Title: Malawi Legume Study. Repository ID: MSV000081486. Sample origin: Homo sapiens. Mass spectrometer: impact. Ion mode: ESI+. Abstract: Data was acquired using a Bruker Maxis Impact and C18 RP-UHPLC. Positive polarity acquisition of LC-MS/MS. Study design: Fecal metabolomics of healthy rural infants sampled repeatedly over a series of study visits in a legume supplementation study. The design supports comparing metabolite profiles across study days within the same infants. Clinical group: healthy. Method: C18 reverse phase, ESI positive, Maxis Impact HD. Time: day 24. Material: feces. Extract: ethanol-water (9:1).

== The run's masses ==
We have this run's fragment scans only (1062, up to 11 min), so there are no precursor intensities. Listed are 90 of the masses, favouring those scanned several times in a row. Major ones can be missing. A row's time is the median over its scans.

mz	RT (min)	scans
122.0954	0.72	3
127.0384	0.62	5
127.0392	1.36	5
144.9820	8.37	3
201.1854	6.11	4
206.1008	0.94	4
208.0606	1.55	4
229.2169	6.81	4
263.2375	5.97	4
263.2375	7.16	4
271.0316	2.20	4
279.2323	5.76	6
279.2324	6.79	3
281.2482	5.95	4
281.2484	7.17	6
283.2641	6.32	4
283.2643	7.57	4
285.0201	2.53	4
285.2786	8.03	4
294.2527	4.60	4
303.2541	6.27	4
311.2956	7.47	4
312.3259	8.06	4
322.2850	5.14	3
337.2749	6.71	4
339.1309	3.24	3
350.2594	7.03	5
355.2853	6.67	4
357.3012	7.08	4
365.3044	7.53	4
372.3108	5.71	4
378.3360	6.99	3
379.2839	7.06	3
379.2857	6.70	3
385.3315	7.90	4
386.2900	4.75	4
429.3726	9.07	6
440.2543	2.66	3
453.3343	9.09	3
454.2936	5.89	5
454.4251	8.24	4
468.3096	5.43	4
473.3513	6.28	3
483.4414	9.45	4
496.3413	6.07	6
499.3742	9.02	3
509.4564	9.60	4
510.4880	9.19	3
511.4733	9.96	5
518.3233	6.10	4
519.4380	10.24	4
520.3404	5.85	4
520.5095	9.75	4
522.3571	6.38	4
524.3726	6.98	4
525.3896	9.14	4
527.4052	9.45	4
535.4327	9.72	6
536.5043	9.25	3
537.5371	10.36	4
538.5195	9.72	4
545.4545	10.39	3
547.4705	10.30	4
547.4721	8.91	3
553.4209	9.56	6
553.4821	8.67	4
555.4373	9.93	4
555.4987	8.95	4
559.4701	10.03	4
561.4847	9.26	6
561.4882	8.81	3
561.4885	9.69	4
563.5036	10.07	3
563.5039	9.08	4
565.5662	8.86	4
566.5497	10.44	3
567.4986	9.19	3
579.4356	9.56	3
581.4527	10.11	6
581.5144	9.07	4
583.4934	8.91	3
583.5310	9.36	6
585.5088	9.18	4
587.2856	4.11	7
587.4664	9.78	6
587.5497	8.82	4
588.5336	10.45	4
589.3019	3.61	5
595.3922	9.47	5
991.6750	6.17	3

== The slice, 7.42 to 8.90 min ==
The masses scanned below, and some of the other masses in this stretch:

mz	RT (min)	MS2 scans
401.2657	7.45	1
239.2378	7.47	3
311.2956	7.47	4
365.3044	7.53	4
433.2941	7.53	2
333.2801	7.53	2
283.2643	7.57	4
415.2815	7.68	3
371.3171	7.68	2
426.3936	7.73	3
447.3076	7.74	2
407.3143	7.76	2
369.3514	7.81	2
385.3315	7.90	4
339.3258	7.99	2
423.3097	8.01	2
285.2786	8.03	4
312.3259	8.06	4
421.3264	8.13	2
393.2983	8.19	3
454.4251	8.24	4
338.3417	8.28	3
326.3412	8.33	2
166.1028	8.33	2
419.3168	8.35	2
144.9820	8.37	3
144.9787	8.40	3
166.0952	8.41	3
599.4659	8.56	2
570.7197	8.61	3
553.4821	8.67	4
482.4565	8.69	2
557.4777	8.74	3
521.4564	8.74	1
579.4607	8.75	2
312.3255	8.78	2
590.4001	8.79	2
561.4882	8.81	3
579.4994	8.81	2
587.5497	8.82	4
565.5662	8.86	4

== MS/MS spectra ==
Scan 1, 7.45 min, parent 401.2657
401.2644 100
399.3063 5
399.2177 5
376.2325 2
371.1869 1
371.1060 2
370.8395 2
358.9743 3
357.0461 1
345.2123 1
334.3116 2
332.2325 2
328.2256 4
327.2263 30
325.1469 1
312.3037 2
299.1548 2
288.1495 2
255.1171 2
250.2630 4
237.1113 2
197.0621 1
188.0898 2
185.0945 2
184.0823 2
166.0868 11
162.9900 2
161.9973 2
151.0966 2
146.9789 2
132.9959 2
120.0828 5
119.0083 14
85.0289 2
Small ions: 85.0289 C4H5O2+. Formula candidates: C20H37N2O6+, score 0.18. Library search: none.

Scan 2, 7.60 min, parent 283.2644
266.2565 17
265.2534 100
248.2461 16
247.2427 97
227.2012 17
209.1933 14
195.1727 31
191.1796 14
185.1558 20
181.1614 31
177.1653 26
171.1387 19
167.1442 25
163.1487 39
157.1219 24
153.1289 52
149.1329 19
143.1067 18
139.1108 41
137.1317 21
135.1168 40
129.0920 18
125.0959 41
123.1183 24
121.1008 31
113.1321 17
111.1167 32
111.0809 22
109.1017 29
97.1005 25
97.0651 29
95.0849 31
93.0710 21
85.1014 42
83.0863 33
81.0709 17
The ion is C18H35O2+. (p = 1.00).
Fragment ions: 81.0709 C6H9+; 83.0863 C6H11+; 85.1014 C6H13+; 95.0849 C7H11+; 97.0651 C6H9O+; 97.1005 C7H13+; 109.1017 C8H13+; 111.0809 C7H11O+; 111.1167 C8H15+; 113.1321 C8H17+; 121.1008 C9H13+; 125.0959 C8H13O+; 135.1168 C10H15+; 137.1317 C10H17+; 139.1108 C9H15O+; 143.1067 C8H15O2+; 149.1329 C11H17+; 157.1219 C9H17O2+; 171.1387 C10H19O2+; 227.2012 C14H27O2+ (loss of C4H8); 247.2427 C18H31+ (loss of 2 H2O); 265.2534 C18H33O+ (loss of H2O)

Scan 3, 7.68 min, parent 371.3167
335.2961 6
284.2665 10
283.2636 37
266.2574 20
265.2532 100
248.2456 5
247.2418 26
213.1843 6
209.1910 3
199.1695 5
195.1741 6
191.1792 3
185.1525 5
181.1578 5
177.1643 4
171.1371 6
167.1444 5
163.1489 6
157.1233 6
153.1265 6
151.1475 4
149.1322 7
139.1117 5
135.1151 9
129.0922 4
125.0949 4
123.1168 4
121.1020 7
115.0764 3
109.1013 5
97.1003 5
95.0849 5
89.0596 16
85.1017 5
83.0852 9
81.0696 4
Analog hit: MG 18:1 | [M+H]+ | delta +14.0157 | +CH2. That gives C22H42O4 ([M+H]+). Most simply one more CH2 (methylated form or homolog), position undetermined. The link is tentative.
Fragment ions: 81.0696 C6H9+; 83.0852 C6H11+; 85.1017 C6H13+; 95.0849 C7H11+; 97.1003 C7H13+; 109.1013 C8H13+; 121.1020 C9H13+; 123.1168 C9H15+; 139.1117 C9H15O+; 149.1322 C11H17+; 151.1475 C11H19+; 153.1265 C10H17O+; 157.1233 C9H17O2+; 163.1489 C12H19+; 171.1371 C10H19O2+; 177.1643 C13H21+; 181.1578 C12H21O+; 185.1525 C11H21O2+; 191.1792 C14H23+; 195.1741 C13H23O+; 199.1695 C12H23O2+; 209.1910 C14H25O+; 213.1843 C13H25O2+; 265.2532 C18H33O+; 283.2636 C18H35O2+ (loss of C4H8O2)

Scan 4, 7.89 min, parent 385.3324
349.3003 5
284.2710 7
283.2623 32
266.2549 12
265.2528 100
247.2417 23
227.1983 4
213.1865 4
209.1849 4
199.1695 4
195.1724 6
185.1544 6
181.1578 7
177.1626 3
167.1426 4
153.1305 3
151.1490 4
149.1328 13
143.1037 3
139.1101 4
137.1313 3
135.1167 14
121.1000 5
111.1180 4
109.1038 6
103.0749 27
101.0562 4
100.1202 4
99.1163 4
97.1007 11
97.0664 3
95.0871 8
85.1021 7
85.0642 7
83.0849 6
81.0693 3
C23H45O4+; most likely C23H44O4 as [M+H]+. No structure assigned. (p = 0.95). Class: Fatty Acyls.
Fragment ions: 83.0849 C6H11+; 85.0642 C5H9O+; 85.1021 C6H13+; 97.1007 C7H13+; 103.0749 C5H11O2+; 135.1167 C10H15+; 149.1328 C11H17+; 167.1426 C11H19O+; 181.1578 C12H21O+; 185.1544 C11H21O2+; 199.1695 C12H23O2+; 265.2528 C18H33O+; 283.2623 C18H35O2+
Candidates for C23H44O4 [M+H]+, with the chance of each: 9-pentanoyloxyoctadecanoic acid, CCCCCCCCCC(CCCCCCCC(=O)O)OC(=O)CCCC 0.20; 12-pentanoyloxyoctadecanoic acid, CCCCCCC(CCCCCCCCCCC(=O)O)OC(=O)CCCC 0.08; 12-(3-methylbutanoyloxy)octadecanoic acid, CCCCCCC(CCCCCCCCCCC(=O)O)OC(=O)CC(C)C 0.05; 12-(oxan-2-yloxy)octadecanoic acid, CCCCCCC(CCCCCCCCCCC(=O)O)OC1CCCCO1 0.04; something else 0.63

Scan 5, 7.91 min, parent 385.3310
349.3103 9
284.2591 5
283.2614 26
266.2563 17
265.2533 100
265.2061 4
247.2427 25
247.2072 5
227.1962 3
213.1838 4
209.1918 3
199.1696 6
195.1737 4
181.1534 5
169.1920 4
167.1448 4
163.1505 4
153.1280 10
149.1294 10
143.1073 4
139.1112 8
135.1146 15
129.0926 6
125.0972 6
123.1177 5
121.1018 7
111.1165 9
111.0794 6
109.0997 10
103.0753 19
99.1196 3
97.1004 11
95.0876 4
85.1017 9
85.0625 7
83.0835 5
C23H45O4+; most likely C23H44O4 as [M+H]+. No structure assigned. (p = 0.95). Class: Fatty Acyls.
Fragment ions: 85.1017 C6H13+; 97.1004 C7H13+; 103.0753 C5H11O2+; 111.1165 C8H15+; 121.1018 C9H13+; 123.1177 C9H15+; 139.1112 C9H15O+; 153.1280 C10H17O+; 199.1696 C12H23O2+; 265.2533 C18H33O+; 349.3103 C23H41O2+ (loss of 2 H2O)
Candidates for C23H44O4 [M+H]+, with the chance of each: 9-pentanoyloxyoctadecanoic acid, CCCCCCCCCC(CCCCCCCC(=O)O)OC(=O)CCCC 0.20; 12-pentanoyloxyoctadecanoic acid, CCCCCCC(CCCCCCCCCCC(=O)O)OC(=O)CCCC 0.08; 12-(3-methylbutanoyloxy)octadecanoic acid, CCCCCCC(CCCCCCCCCCC(=O)O)OC(=O)CC(C)C 0.05; 12-(oxan-2-yloxy)octadecanoic acid, CCCCCCC(CCCCCCCCCCC(=O)O)OC1CCCCO1 0.04; something else 0.63

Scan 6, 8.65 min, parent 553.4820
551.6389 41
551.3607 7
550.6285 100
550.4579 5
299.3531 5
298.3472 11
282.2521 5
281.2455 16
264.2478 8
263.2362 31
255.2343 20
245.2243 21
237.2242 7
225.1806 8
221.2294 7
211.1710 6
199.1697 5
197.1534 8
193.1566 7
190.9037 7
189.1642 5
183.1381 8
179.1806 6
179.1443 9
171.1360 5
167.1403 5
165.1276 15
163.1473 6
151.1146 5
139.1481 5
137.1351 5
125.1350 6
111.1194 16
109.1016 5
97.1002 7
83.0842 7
Small ions: 165.1276 C11H17O+, 163.1473 C12H19+. Formula: undetermined. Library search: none.

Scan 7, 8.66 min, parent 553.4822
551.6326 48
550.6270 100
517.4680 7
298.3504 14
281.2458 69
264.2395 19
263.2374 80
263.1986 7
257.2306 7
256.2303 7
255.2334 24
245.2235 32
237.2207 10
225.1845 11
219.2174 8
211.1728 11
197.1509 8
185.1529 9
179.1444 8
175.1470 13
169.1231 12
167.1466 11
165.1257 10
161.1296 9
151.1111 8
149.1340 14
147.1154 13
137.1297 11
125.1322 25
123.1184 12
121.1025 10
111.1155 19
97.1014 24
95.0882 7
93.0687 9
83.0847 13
Small ions: 169.1231 C10H17O2+, 125.1322 C9H17+, 97.1014 C7H13+, 83.0847 C6H11+. Formula: undetermined. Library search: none.

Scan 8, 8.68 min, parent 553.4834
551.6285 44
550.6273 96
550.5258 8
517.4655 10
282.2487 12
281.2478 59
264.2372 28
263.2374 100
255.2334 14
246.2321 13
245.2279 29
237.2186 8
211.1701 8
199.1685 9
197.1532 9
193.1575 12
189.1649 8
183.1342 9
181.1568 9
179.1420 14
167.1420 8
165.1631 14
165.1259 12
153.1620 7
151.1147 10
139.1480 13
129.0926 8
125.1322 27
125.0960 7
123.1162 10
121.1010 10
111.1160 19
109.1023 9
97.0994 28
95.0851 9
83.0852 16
Small ions: 165.1631 C12H21+, 139.1480 C10H19+, 125.1322 C9H17+, 123.1162 C9H15+, 121.1010 C9H13+, 111.1160 C8H15+, 95.0851 C7H11+, 83.0852 C6H11+. Formula: undetermined. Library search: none.

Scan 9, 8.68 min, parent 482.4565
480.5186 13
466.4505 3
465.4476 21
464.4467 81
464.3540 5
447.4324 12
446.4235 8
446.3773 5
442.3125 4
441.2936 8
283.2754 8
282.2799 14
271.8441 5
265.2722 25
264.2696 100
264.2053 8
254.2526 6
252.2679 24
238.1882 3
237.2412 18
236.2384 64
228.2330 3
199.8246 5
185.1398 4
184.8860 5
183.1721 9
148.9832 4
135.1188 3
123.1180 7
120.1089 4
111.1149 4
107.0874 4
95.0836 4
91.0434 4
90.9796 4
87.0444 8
Level 3: Cer 30:1;O2 | C30H59NO3 | [M+H]+.
Fragment ions: 87.0444 C4H7O2+; 236.2384 C16H30N+; 252.2679 C17H34N+; 264.2696 C18H34N+; 282.2799 C18H36NO+; 464.4467 C30H58NO2+ (loss of H2O)

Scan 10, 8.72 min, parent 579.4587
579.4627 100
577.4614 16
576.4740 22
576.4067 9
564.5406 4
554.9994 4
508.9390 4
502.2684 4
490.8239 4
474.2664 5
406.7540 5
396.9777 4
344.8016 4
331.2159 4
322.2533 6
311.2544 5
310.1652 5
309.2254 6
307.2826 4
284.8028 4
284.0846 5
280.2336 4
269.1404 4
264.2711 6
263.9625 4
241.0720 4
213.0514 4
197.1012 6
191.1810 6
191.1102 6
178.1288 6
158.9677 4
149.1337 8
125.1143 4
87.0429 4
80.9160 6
Ion formula probably C33H64NaO6+. This ion alone may not settle the call.

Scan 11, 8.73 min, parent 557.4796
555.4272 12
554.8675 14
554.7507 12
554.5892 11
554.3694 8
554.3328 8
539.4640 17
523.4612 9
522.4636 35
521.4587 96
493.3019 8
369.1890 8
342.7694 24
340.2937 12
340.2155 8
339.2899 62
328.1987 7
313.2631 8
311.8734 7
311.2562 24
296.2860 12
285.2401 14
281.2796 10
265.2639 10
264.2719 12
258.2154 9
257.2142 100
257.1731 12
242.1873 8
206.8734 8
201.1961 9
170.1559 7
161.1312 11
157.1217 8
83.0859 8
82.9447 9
Ion formula probably C33H65O6+.

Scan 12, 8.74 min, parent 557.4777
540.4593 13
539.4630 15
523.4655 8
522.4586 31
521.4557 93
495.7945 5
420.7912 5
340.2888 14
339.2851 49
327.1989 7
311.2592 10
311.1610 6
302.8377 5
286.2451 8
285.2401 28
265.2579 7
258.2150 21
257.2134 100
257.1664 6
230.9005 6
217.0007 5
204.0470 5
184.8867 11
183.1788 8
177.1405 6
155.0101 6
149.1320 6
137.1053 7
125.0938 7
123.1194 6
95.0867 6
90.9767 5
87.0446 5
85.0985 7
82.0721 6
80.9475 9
Ion formula probably C33H65O6+. A better scan would help confirm this.

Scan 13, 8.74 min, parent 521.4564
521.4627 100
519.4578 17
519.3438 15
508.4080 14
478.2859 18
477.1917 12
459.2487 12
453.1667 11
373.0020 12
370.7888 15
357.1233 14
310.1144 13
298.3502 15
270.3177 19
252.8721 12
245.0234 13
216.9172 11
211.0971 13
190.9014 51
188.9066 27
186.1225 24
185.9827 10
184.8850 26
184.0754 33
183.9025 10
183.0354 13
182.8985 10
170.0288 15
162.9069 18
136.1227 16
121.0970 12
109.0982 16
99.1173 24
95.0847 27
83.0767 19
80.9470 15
Small ions: 121.0970 C4H13N2O2+, 99.1173 C7H15+, 95.0847 C7H11+. Formula: undetermined. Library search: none.

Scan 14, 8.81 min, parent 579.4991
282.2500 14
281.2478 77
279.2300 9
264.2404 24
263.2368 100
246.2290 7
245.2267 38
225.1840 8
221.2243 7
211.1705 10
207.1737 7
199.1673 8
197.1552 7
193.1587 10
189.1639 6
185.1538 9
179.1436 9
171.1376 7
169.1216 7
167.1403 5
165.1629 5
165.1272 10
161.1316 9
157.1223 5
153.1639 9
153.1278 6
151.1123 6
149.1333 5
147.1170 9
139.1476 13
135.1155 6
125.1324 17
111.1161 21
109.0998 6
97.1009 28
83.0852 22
The ion is C36H67O5+. (p = 0.92). Class: Fatty Acyls.
Fragment ions: 83.0852 C6H11+; 97.1009 C7H13+; 111.1161 C8H15+; 125.1324 C9H17+; 139.1476 C10H19+; 147.1170 C11H15+; 149.1333 C11H17+; 151.1123 C10H15O+; 153.1278 C10H17O+; 153.1639 C11H21+; 157.1223 C9H17O2+; 161.1316 C12H17+; 165.1272 C11H17O+; 165.1629 C12H21+; 169.1216 C10H17O2+; 171.1376 C10H19O2+; 179.1436 C12H19O+; 185.1538 C11H21O2+; 189.1639 C14H21+; 193.1587 C13H21O+; 207.1737 C14H23O+; 211.1705 C13H23O2+; 225.1840 C14H25O2+; 245.2267 C18H29+; 263.2368 C18H31O+; 281.2478 C18H33O2+

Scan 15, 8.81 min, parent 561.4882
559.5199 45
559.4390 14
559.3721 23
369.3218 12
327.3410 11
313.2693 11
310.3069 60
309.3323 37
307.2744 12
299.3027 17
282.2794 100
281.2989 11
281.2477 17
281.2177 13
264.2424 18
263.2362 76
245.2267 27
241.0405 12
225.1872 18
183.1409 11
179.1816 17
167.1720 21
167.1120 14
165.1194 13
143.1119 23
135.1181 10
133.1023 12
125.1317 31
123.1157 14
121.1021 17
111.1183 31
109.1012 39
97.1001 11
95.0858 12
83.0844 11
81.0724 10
Ion formula probably C36H65O4+. Some main peaks are unassigned, so the spectrum may be mixed.

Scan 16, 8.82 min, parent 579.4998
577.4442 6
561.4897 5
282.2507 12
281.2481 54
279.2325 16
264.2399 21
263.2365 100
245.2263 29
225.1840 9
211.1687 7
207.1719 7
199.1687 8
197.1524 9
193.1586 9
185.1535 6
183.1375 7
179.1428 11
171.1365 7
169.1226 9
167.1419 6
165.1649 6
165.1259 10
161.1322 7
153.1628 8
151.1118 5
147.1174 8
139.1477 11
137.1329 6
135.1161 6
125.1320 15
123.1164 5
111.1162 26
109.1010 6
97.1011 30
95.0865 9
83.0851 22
The ion is C36H67O5+. (p = 0.92). Class: Fatty Acyls.
Fragment ions: 83.0851 C6H11+; 95.0865 C7H11+; 97.1011 C7H13+; 109.1010 C8H13+; 111.1162 C8H15+; 123.1164 C9H15+; 125.1320 C9H17+; 135.1161 C10H15+; 137.1329 C10H17+; 139.1477 C10H19+; 147.1174 C11H15+; 151.1118 C10H15O+; 161.1322 C12H17+; 169.1226 C10H17O2+; 179.1428 C12H19O+; 183.1375 C11H19O2+; 185.1535 C11H21O2+; 193.1586 C13H21O+; 199.1687 C12H23O2+; 211.1687 C13H23O2+; 225.1840 C14H25O2+; 245.2263 C18H29+; 263.2365 C18H31O+; 279.2325 C18H31O2+; 281.2481 C18H33O2+; 561.4897 C36H65O4+ (loss of H2O)

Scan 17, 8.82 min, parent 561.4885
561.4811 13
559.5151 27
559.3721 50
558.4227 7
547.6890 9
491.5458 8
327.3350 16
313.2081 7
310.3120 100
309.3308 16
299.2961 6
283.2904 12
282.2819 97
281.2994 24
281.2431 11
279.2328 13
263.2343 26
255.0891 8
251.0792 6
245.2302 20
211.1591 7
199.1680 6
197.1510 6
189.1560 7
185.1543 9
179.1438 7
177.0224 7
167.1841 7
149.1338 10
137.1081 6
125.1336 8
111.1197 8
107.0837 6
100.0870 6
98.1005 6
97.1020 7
Ion formula probably C36H65O4+. A better scan would help confirm this. Some main peaks are unassigned, so the spectrum may be mixed.

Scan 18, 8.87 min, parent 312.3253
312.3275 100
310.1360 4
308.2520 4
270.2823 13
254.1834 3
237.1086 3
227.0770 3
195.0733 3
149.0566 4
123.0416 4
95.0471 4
Ion formula probably C20H42NO+. A better scan would help confirm this.

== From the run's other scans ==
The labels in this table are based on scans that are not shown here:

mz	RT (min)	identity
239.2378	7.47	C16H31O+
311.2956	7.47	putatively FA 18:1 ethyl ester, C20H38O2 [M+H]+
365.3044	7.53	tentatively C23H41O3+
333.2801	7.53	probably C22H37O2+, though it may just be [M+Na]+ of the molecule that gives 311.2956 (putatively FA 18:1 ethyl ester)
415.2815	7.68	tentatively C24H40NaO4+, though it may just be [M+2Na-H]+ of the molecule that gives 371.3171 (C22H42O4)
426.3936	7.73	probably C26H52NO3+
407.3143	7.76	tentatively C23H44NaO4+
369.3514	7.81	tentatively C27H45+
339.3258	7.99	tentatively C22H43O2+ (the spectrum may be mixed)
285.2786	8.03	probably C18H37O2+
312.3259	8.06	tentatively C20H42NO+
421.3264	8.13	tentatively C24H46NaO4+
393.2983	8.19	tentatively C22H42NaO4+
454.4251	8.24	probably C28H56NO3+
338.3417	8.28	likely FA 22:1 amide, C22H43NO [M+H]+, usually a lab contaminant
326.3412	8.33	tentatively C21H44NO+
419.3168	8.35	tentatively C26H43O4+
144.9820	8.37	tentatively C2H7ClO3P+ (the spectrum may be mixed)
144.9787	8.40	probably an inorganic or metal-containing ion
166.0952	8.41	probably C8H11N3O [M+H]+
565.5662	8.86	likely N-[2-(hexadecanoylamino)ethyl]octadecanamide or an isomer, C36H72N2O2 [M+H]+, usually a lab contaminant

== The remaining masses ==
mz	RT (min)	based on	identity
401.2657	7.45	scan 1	unknown
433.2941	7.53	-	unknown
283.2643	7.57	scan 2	C18H35O2+
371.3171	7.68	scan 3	probably C22H42O4 [M+H]+
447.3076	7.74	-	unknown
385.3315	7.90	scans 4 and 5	probably C23H44O4 [M+H]+
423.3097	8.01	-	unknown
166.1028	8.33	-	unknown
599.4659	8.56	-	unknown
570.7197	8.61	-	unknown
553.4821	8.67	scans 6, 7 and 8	unknown
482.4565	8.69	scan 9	Cer 30:1;O2, C30H59NO3 [M+H]+
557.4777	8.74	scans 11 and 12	tentatively C33H65O6+
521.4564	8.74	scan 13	unknown
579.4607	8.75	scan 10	tentatively C33H64NaO6+
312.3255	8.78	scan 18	tentatively C20H42NO+
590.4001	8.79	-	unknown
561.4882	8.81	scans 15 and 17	tentatively C36H65O4+ (the spectrum may be mixed)
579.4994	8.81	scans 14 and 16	C36H67O5+
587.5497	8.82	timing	probably [M+Na]+ of the molecule that gives 565.5662 (likely N-[2-(hexadecanoylamino)ethyl]octadecanamide or an isomer), usually a lab contaminant

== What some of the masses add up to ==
- At 8.86 min, 2 masses probably come from one molecule, likely N-[2-(hexadecanoylamino)ethyl]octadecanamide or an isomer (C36H72N2O2), usually a lab contaminant: 565.5662 [M+H]+ and 587.5497 [M+Na]+.